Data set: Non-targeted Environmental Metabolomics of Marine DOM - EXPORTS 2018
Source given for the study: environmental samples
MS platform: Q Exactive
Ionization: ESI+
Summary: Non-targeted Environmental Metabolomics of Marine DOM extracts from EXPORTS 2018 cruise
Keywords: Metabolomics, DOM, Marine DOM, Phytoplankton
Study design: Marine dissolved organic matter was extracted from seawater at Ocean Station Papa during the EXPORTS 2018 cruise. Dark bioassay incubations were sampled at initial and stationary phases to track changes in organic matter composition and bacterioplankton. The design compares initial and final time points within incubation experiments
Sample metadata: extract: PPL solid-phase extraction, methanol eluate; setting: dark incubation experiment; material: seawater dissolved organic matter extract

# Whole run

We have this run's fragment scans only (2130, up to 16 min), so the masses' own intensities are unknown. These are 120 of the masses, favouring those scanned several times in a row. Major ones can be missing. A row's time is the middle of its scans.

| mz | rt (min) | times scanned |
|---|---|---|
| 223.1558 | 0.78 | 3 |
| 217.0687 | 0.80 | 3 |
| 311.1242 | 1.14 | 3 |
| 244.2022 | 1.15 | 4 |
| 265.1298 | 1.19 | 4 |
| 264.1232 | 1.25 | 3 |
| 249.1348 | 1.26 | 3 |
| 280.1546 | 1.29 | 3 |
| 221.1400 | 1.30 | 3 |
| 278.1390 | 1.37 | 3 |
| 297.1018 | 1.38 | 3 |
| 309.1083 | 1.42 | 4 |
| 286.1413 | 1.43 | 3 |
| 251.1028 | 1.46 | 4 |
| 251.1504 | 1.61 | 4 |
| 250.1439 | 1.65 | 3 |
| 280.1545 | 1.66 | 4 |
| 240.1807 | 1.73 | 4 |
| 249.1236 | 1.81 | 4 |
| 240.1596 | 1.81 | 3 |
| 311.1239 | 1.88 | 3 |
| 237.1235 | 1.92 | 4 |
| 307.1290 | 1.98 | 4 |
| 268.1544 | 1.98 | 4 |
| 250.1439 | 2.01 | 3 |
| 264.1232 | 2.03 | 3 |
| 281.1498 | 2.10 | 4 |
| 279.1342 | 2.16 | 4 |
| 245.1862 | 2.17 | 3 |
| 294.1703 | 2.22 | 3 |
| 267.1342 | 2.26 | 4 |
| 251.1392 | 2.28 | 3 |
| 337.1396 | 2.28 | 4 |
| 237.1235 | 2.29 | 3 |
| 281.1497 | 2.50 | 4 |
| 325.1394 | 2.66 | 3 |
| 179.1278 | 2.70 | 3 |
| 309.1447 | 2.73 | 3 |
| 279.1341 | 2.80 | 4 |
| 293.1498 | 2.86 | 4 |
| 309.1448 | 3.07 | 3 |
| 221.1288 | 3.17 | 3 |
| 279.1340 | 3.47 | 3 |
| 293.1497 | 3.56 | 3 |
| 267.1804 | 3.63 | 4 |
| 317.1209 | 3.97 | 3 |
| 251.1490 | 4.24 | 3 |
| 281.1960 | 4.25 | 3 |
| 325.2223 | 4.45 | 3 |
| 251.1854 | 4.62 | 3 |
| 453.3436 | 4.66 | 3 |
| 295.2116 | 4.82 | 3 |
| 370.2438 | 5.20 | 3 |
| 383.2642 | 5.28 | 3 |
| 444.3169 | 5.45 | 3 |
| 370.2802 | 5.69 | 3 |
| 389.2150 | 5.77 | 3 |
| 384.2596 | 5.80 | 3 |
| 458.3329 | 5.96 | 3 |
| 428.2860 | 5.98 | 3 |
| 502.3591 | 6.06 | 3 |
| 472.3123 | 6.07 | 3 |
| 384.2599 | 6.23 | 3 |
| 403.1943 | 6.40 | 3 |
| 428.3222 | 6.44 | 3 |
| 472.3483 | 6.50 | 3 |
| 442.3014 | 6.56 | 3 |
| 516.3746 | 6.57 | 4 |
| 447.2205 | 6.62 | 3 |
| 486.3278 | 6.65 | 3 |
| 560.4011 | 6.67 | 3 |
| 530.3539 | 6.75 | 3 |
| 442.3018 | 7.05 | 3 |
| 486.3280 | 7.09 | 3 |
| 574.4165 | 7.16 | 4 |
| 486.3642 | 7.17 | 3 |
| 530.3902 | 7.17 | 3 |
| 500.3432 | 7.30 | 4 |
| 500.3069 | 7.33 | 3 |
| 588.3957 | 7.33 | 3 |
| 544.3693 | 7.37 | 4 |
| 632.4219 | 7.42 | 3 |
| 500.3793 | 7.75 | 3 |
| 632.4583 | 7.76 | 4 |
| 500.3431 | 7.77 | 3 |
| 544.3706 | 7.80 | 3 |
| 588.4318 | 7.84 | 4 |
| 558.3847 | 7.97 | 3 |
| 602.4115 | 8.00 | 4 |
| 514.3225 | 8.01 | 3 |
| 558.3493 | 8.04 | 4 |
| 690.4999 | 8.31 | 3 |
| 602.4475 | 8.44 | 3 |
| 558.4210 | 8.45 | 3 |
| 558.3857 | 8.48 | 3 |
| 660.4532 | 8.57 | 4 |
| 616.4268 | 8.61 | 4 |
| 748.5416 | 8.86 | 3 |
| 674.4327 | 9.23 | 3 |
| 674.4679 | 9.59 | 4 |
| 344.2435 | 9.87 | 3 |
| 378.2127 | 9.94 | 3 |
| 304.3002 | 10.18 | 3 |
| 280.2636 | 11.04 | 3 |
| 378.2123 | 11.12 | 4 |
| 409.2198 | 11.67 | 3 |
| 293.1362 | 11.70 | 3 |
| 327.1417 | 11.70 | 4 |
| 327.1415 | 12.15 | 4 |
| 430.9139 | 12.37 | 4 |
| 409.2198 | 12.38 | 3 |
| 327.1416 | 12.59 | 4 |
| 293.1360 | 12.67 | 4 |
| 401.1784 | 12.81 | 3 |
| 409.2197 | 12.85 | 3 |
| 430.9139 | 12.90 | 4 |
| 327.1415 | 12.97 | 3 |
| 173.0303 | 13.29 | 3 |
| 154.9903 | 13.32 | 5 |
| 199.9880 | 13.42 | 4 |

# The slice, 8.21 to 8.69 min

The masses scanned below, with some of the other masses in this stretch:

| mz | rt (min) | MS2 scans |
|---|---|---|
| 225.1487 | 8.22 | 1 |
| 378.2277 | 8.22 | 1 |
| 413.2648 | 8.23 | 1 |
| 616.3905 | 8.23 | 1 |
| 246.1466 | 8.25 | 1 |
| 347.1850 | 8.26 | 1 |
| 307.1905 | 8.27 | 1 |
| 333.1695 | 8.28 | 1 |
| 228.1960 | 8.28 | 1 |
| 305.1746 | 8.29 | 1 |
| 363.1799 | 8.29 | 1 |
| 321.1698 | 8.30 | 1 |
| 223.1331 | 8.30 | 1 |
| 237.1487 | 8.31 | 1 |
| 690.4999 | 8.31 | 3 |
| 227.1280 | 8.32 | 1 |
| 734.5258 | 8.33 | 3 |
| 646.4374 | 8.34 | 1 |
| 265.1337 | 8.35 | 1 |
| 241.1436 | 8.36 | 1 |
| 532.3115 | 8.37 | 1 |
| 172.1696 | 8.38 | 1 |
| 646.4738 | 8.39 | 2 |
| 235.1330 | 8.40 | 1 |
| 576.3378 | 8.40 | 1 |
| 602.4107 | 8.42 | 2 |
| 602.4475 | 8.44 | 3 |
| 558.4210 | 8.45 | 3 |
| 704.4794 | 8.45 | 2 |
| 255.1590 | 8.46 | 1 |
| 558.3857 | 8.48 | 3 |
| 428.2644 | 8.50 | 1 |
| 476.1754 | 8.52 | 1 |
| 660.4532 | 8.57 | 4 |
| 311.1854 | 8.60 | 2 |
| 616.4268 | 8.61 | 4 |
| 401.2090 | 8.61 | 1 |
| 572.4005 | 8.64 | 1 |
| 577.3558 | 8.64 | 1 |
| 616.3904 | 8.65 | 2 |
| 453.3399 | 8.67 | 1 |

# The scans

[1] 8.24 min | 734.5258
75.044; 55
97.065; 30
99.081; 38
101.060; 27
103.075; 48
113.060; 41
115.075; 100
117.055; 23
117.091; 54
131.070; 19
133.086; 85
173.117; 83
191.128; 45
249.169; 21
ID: Ion formula probably C35H76NO14+.
Annotated peaks:
- 75.044 = C3H7O2+
- 97.065 = C6H9O+
- 99.081 = C6H11O+
- 101.060 = C5H9O2+
- 103.075 = C5H11O2+
- 113.060 = C6H9O2+
- 115.075 = C6H11O2+
- 117.055 = C5H9O3+
- 117.091 = C6H13O2+
- 131.070 = C6H11O3+
- 133.086 = C6H13O3+
- 173.117 = C9H17O3+
- 191.128 = C9H19O4+
- 249.169 = C12H25O5+

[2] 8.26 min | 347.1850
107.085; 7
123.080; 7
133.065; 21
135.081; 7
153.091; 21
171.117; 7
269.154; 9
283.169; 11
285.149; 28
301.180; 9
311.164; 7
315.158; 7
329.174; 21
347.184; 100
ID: Composition C20H27O5+; not identified further.
Annotated peaks:
- 107.085 = C8H11+
- 123.080 = C8H11O+
- 133.065 = C9H9O+
- 135.081 = C9H11O+
- 153.091 = C9H13O2+
- 171.117 = C13H15+
- 269.154 = C18H21O2+ (C2H6O3 lost)
- 283.169 = C19H23O2+ (CH2O2 + H2O lost)
- 285.149 = C18H21O3+ (C2H6O2 lost)
- 301.180 = C19H25O3+ (CH2O2 lost)
- 311.164 = C20H23O3+ (2 H2O lost)
- 329.174 = C20H25O4+ (H2O lost)
- 347.184 = C20H27O5+ (precursor)

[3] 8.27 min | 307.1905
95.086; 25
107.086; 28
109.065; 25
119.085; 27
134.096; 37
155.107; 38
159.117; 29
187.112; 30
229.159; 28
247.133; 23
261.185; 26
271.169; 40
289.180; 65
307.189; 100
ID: Composition C18H27O4+; not identified further.
Annotated peaks:
- 95.086 = C7H11+
- 107.086 = C8H11+
- 109.065 = C7H9O+
- 119.085 = C9H11+
- 155.107 = C9H15O2+
- 159.117 = C12H15+
- 187.112 = C13H15O+
- 229.159 = C16H21O+ (C2H6O3 lost)
- 247.133 = C15H19O3+ (C3H8O lost)
- 261.185 = C17H25O2+ (CH2O2 lost)
- 271.169 = C18H23O2+ (2 H2O lost)
- 289.180 = C18H25O3+ (H2O lost)
- 307.189 = C18H27O4+ (precursor)

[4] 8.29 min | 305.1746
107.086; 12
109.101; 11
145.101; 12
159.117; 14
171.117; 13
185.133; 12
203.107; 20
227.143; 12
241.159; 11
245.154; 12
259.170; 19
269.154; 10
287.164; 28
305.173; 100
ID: Level 3: related to the [M+H]+ ion of parthenolide, C=C1C(=O)OC2C1CCC(C)=CCCC1(C)OC21, with +C3H4O (+56.0262 Da). Likely C18H24O4, observed as [M+H]+. The link is tentative.
Annotated peaks:
- 107.086 = C8H11+
- 109.101 = C8H13+
- 145.101 = C11H13+
- 159.117 = C12H15+
- 171.117 = C13H15+
- 185.133 = C14H17+
- 203.107 = C13H15O2+
- 227.143 = C16H19O+ (C2H6O3 lost)
- 241.159 = C17H21O+ (CH2O2 + H2O lost)
- 245.154 = C16H21O2+ (C2H4O2 lost)
- 259.170 = C17H23O2+ (CH2O2 lost)
- 269.154 = C18H21O2+ (2 H2O lost)
- 287.164 = C18H23O3+ (H2O lost)
- 305.173 = C18H25O4+ (precursor)

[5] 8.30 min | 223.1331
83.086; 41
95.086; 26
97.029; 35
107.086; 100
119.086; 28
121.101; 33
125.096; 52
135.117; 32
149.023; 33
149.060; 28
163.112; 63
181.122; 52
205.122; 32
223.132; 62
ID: Composition C13H19O3+; not identified further.
Annotated peaks:
- 83.086 = C6H11+
- 95.086 = C7H11+
- 97.029 = C5H5O2+
- 107.086 = C8H11+
- 119.086 = C9H11+
- 121.101 = C9H13+
- 125.096 = C8H13O+ (C5H6O2 lost)
- 135.117 = C10H15+ (C3H4O3 lost)
- 149.060 = C9H9O2+ (C4H10O lost)
- 163.112 = C11H15O+ (C2H4O2 lost)
- 181.122 = C11H17O2+ (C2H2O lost)
- 205.122 = C13H17O2+ (H2O lost)
- 223.132 = C13H19O3+ (precursor)

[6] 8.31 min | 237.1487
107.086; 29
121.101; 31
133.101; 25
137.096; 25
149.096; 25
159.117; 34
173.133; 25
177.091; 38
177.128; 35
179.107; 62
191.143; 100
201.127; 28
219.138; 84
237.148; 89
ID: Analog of Damsin (C=C1C(=O)OC2C1CCC(C)C1CCC(=O)C12C); mass difference -12.0000, -C. That gives C14H20O3 ([M+H]+). Treat the relationship as a lead only.
Annotated peaks:
- 107.086 = C8H11+
- 121.101 = C9H13+
- 133.101 = C10H13+
- 137.096 = C9H13O+
- 149.096 = C10H13O+ (C4H8O2 lost)
- 159.117 = C12H15+ (C2H6O3 lost)
- 173.133 = C13H17+ (CH2O2 + H2O lost)
- 177.091 = C11H13O2+ (C3H8O lost)
- 177.128 = C12H17O+ (C2H4O2 lost)
- 179.107 = C11H15O2+ (C3H6O lost)
- 191.143 = C13H19O+ (CH2O2 lost)
- 201.127 = C14H17O+ (2 H2O lost)
- 219.138 = C14H19O2+ (H2O lost)
- 237.148 = C14H21O3+ (precursor)

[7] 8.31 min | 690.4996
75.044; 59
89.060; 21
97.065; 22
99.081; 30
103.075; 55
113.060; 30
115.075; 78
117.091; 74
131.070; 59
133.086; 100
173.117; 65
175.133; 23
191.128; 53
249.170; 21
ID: Ion C33H72NO13+, likely [M+NH4]+ of C33H68O13; structure open.
Annotated peaks:
- 75.044 = C3H7O2+
- 89.060 = C4H9O2+
- 97.065 = C6H9O+
- 99.081 = C6H11O+
- 103.075 = C5H11O2+
- 113.060 = C6H9O2+
- 115.075 = C6H11O2+
- 117.091 = C6H13O2+
- 131.070 = C6H11O3+
- 133.086 = C6H13O3+
- 173.117 = C9H17O3+
- 175.133 = C9H19O3+
- 191.128 = C9H19O4+
- 249.170 = C12H25O5+

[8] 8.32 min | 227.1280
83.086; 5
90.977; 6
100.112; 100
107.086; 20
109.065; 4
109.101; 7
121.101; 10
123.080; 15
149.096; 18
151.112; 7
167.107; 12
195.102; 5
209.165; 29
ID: Ion C12H19O4+, likely [M+H]+ of C12H18O4; structure open. Much of the strong signal is not assigned to this ion.

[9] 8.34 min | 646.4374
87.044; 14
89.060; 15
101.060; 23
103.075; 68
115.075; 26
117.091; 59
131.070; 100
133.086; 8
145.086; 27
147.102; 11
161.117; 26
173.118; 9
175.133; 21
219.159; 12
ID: Ion formula probably C30H64NO13+.
Annotated peaks:
- 87.044 = C4H7O2+
- 89.060 = C4H9O2+
- 101.060 = C5H9O2+
- 103.075 = C5H11O2+
- 115.075 = C6H11O2+
- 117.091 = C6H13O2+
- 131.070 = C6H11O3+
- 133.086 = C6H13O3+
- 145.086 = C7H13O3+
- 147.102 = C7H15O3+
- 161.117 = C8H17O3+
- 173.118 = C9H17O3+
- 175.133 = C9H19O3+
- 219.159 = C11H23O4+

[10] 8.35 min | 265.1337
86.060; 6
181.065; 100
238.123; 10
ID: Ion C17H17N2O+, likely [M+H]+ of C17H16N2O; structure open.
Possible structures for C17H16N2O [M+H]+ (probability):
- N-(2-cyanopropan-2-yl)-4-phenylbenzamide, CC(C)(C#N)NC(=O)c1ccc(-c2ccccc2)cc1: 0.18
- not listed: 0.82
Annotated peaks:
- 86.060 = C4H8NO+
- 181.065 = C13H9O+ (C4H8N2 lost)
- 238.123 = C16H16NO+ (HCN lost)

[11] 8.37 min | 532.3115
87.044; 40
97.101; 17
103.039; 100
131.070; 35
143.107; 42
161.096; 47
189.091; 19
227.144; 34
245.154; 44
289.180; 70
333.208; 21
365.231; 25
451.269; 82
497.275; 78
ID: Ion C26H46NO10+, likely [M+NH4]+ of C26H42O10; structure open.
Annotated peaks:
- 87.044 = C4H7O2+
- 97.101 = C7H13+
- 103.039 = C4H7O3+
- 131.070 = C6H11O3+
- 143.107 = C8H15O2+
- 161.096 = C11H13O+
- 189.091 = C12H13O2+
- 227.144 = C16H19O+
- 245.154 = C16H21O2+
- 289.180 = C18H25O3+
- 451.269 = C25H39O7+
- 497.275 = C26H41O9+ (H2O + NH3 lost)

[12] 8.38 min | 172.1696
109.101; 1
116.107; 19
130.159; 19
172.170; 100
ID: Ion C10H22NO+, likely [M+H]+ of C10H21NO; structure open. Likely class: Carboxylic acids and derivatives.
Possible structures for C10H21NO [M+H]+ (probability):
- N,N-Dibutylacetamide, CCCCN(CCCC)C(C)=O: 0.17
- not listed: 0.83
Annotated peaks:
- 109.101 = C8H13+
- 116.107 = C6H14NO+ (C4H8 lost)
- 130.159 = C8H20N+ (C2H2O lost)
- 172.170 = C10H22NO+ (precursor)

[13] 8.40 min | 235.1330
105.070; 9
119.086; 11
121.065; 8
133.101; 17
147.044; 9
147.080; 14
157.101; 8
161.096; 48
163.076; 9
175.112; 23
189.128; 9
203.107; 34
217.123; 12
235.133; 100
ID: Composition C14H19O3+; not identified further.
Annotated peaks:
- 105.070 = C8H9+
- 119.086 = C9H11+
- 121.065 = C8H9O+
- 133.101 = C10H13+
- 147.044 = C9H7O2+ (C5H12O lost)
- 147.080 = C10H11O+ (C4H8O2 lost)
- 157.101 = C12H13+ (C2H6O3 lost)
- 161.096 = C11H13O+ (C3H6O2 lost)
- 163.076 = C10H11O2+ (C4H8O lost)
- 175.112 = C12H15O+ (C2H4O2 lost)
- 189.128 = C13H17O+ (CH2O2 lost)
- 203.107 = C13H15O2+ (CH4O lost)
- 217.123 = C14H17O2+ (H2O lost)
- 235.133 = C14H19O3+ (precursor)

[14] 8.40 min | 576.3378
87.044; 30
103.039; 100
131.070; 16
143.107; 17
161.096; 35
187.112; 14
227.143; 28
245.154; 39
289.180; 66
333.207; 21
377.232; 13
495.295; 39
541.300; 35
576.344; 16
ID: Ion C28H50NO11+, likely [M+NH4]+ of C28H46O11; structure open. Likely class: Benzene and substituted derivatives.
Annotated peaks:
- 87.044 = C4H7O2+
- 103.039 = C4H7O3+
- 131.070 = C6H11O3+
- 143.107 = C8H15O2+
- 161.096 = C11H13O+
- 187.112 = C13H15O+
- 227.143 = C16H19O+
- 245.154 = C16H21O2+
- 289.180 = C18H25O3+
- 495.295 = C27H43O8+
- 541.300 = C28H45O10+ (H2O + NH3 lost)
- 576.344 = C28H50NO11+ (precursor)

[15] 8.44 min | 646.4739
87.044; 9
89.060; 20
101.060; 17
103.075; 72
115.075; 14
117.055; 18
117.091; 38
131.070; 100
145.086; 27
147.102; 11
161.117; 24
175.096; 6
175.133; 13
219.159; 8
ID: Ion C31H68NO12+, likely [M+NH4]+ of C31H64O12; structure open.
Annotated peaks:
- 87.044 = C4H7O2+
- 89.060 = C4H9O2+
- 101.060 = C5H9O2+
- 103.075 = C5H11O2+
- 115.075 = C6H11O2+
- 117.055 = C5H9O3+
- 117.091 = C6H13O2+
- 131.070 = C6H11O3+
- 145.086 = C7H13O3+
- 147.102 = C7H15O3+
- 161.117 = C8H17O3+
- 175.096 = C8H15O4+
- 175.133 = C9H19O3+
- 219.159 = C11H23O4+

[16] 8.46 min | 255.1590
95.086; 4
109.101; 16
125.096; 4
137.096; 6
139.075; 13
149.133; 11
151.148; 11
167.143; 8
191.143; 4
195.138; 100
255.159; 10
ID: Composition C14H23O4+; not identified further.
Annotated peaks:
- 95.086 = C7H11+
- 109.101 = C8H13+
- 125.096 = C8H13O+
- 137.096 = C9H13O+
- 139.075 = C8H11O2+
- 149.133 = C11H17+
- 151.148 = C11H19+
- 167.143 = C11H19O+ (C3H4O3 lost)
- 191.143 = C13H19O+ (CH2O2 + H2O lost)
- 195.138 = C12H19O2+ (C2H4O2 lost)
- 255.159 = C14H23O4+ (precursor)

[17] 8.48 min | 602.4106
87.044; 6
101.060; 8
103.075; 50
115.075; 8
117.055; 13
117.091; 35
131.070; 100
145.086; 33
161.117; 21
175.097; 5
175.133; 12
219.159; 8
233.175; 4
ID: Ion C28H60NO12+, likely [M+NH4]+ of C28H56O12; structure open.
Annotated peaks:
- 87.044 = C4H7O2+
- 101.060 = C5H9O2+
- 103.075 = C5H11O2+
- 115.075 = C6H11O2+
- 117.055 = C5H9O3+
- 117.091 = C6H13O2+
- 131.070 = C6H11O3+
- 145.086 = C7H13O3+
- 161.117 = C8H17O3+
- 175.097 = C8H15O4+
- 175.133 = C9H19O3+
- 219.159 = C11H23O4+
- 233.175 = C12H25O4+

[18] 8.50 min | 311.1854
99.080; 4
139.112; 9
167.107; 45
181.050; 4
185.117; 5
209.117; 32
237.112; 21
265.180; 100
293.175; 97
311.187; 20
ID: Composition C17H27O5+; not identified further.
Annotated peaks:
- 99.080 = C6H11O+
- 139.112 = C9H15O+
- 167.107 = C10H15O2+
- 181.050 = C9H9O4+
- 185.117 = C10H17O3+
- 209.117 = C12H17O3+
- 237.112 = C13H17O4+ (C4H10O lost)
- 265.180 = C16H25O3+ (CH2O2 lost)
- 293.175 = C17H25O4+ (H2O lost)
- 311.187 = C17H27O5+ (precursor)

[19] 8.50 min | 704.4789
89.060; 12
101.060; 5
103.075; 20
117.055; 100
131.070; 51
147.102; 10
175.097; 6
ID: Ion C33H70NO14+, likely [M+NH4]+ of C33H66O14; structure open. Likely class: Carboxylic acids and derivatives.
Annotated peaks:
- 89.060 = C4H9O2+
- 101.060 = C5H9O2+
- 103.075 = C5H11O2+
- 117.055 = C5H9O3+
- 131.070 = C6H11O3+
- 147.102 = C7H15O3+
- 175.097 = C8H15O4+

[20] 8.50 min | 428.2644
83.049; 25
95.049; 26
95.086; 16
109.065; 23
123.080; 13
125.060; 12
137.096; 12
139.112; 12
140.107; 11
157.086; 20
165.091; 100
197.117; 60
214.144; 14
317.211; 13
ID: Composition C22H38NO7+; not identified further.
Annotated peaks:
- 83.049 = C5H7O+
- 95.049 = C6H7O+
- 95.086 = C7H11+
- 109.065 = C7H9O+
- 123.080 = C8H11O+
- 125.060 = C7H9O2+
- 137.096 = C9H13O+
- 139.112 = C9H15O+
- 140.107 = C8H14NO+
- 157.086 = C8H13O3+
- 165.091 = C10H13O2+
- 197.117 = C11H17O3+
- 214.144 = C11H20NO3+
- 317.211 = C20H29O3+

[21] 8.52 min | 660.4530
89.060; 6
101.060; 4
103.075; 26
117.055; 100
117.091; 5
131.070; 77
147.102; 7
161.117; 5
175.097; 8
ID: Ion C31H66NO13+, likely [M+NH4]+ of C31H62O13; structure open.
Annotated peaks:
- 89.060 = C4H9O2+
- 101.060 = C5H9O2+
- 103.075 = C5H11O2+
- 117.055 = C5H9O3+
- 117.091 = C6H13O2+
- 131.070 = C6H11O3+
- 147.102 = C7H15O3+
- 161.117 = C8H17O3+
- 175.097 = C8H15O4+

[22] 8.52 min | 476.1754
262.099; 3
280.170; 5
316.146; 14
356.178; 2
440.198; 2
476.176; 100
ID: Ranked ion formulas (unconfirmed): C26H32Cl2NO3+, score 0.15. Losses from the precursor: HCl to 440.198.

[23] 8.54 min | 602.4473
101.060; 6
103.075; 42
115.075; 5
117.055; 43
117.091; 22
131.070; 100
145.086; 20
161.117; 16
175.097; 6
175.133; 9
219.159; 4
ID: Ion C29H64NO11+, likely [M+NH4]+ of C29H60O11; structure open.
Annotated peaks:
- 101.060 = C5H9O2+
- 103.075 = C5H11O2+
- 115.075 = C6H11O2+
- 117.055 = C5H9O3+
- 117.091 = C6H13O2+
- 131.070 = C6H11O3+
- 145.086 = C7H13O3+
- 161.117 = C8H17O3+
- 175.097 = C8H15O4+
- 175.133 = C9H19O3+
- 219.159 = C11H23O4+

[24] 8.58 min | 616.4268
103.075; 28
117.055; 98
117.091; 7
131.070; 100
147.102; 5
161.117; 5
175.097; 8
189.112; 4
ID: Ion C29H62NO12+, likely [M+NH4]+ of C29H58O12; structure open.
Annotated peaks:
- 103.075 = C5H11O2+
- 117.055 = C5H9O3+
- 117.091 = C6H13O2+
- 131.070 = C6H11O3+
- 147.102 = C7H15O3+
- 161.117 = C8H17O3+
- 175.097 = C8H15O4+
- 189.112 = C9H17O4+

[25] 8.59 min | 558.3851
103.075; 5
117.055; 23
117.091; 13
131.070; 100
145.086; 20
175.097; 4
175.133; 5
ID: Ion C26H56NO11+, likely [M+NH4]+ of C26H52O11; structure open.
Annotated peaks:
- 103.075 = C5H11O2+
- 117.055 = C5H9O3+
- 117.091 = C6H13O2+
- 131.070 = C6H11O3+
- 145.086 = C7H13O3+
- 175.097 = C8H15O4+
- 175.133 = C9H19O3+

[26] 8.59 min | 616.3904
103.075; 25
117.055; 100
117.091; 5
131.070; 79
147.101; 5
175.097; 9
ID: Ion C28H58NO13+, likely [M+NH4]+ of C28H54O13; structure open.
Annotated peaks:
- 103.075 = C5H11O2+
- 117.055 = C5H9O3+
- 117.091 = C6H13O2+
- 131.070 = C6H11O3+
- 147.101 = C7H15O3+
- 175.097 = C8H15O4+

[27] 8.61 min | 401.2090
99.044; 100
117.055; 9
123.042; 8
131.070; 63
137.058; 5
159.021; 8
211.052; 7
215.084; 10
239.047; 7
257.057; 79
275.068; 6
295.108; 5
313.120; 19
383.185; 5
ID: Ranked ion formulas (unconfirmed): C25H30NaO3+, score 0.09. By mass alone: 131.070 C6H11O3+, 117.055 C5H9O3+, 99.044 C5H7O2+.

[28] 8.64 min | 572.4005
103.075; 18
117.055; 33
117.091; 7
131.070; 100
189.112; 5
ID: Ion C27H58NO11+, likely [M+NH4]+ of C27H54O11; structure open. Likely class: Organooxygen compounds.
Possible structures for C27H54O11 [M+NH4]+ (probability):
- CC(O)COC(C)COC(C)COC(C)COC(C)COC(C)COC(C)COC(C)COC(C)C(=O)O (in silico): 0.21
- CC(O)COC(C)COC(C)COC(C)C(=O)OC(C)COC(C)COC(C)COC(C)COC(C)CO: 0.06
- CC(O)COC(C)COC(C)COC(C)COC(C)COC(C)COC(C)COC(C)COCCC(=O)O: 0.04
- not listed: 0.69
Annotated peaks:
- 103.075 = C5H11O2+
- 117.055 = C5H9O3+
- 117.091 = C6H13O2+
- 131.070 = C6H11O3+
- 189.112 = C9H17O4+

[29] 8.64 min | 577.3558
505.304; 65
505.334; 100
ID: Appears at about the same time as scan 28, and together they fit one molecule, C27H54O11, as [M+NH4]+ there and [M+Na]+ here. That would make the ion C27H54NaO11+.
Annotated peaks:
- 505.334 = C24H50NaO9+ (C3H4O2 lost)

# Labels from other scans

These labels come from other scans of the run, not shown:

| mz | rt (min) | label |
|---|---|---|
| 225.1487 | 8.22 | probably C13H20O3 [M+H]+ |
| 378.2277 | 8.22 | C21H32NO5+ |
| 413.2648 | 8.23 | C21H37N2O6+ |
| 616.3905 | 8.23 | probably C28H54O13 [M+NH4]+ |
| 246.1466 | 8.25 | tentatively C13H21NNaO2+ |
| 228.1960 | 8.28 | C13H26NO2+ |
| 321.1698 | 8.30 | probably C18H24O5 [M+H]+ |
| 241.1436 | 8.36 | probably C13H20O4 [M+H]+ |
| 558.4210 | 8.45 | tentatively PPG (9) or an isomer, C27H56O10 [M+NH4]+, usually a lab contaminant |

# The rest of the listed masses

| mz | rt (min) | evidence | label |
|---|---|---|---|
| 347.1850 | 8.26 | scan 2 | C20H27O5+ |
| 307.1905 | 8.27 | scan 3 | C18H27O4+ |
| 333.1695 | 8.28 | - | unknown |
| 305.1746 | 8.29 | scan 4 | probably C18H24O4 [M+H]+ |
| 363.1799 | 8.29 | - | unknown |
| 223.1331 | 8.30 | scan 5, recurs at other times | C13H19O3+ (perhaps background, or a peak's tail) |
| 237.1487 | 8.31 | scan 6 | probably C14H20O3 [M+H]+ |
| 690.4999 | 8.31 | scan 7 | probably C33H68O13 [M+NH4]+ |
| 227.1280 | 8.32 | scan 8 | probably C12H18O4 [M+H]+ (the spectrum may be mixed) |
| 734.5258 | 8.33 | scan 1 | tentatively C35H76NO14+ |
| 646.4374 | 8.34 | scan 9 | tentatively C30H64NO13+, in a PEG-type series, so probably a contaminant |
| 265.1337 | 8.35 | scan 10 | probably C17H16N2O [M+H]+ |
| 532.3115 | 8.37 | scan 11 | probably C26H42O10 [M+NH4]+ |
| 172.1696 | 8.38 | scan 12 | probably C10H21NO [M+H]+ |
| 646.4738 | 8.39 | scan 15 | probably C31H64O12 [M+NH4]+ |
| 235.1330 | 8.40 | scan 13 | C14H19O3+ |
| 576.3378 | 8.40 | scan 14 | probably C28H46O11 [M+NH4]+ |
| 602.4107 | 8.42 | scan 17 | probably C28H56O12 [M+NH4]+, in a PEG-type series, so probably a contaminant |
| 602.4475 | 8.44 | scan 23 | probably C29H60O11 [M+NH4]+ |
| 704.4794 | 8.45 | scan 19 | probably C33H66O14 [M+NH4]+ |
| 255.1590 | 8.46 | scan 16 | C14H23O4+ |
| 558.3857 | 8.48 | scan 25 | probably C26H52O11 [M+NH4]+, in a PEG-type series, so probably a contaminant |
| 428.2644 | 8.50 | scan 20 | C22H38NO7+ |
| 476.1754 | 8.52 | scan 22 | unknown |
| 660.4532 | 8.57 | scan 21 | probably C31H62O13 [M+NH4]+ |
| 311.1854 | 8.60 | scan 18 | C17H27O5+ |
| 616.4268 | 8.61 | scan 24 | probably C29H58O12 [M+NH4]+ |
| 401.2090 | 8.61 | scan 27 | unknown |
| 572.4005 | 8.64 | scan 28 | probably C27H54O11 [M+NH4]+ |
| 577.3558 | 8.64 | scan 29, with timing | probably [M+Na]+ of the molecule that gives 572.4005 (C27H54O11) |
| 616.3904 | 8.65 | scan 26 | probably C28H54O13 [M+NH4]+ |
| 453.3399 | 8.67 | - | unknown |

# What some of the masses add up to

- At 8.64 min, 2 masses probably come from one molecule, C27H54O11: 572.4005 [M+NH4]+ and 577.3558 [M+Na]+.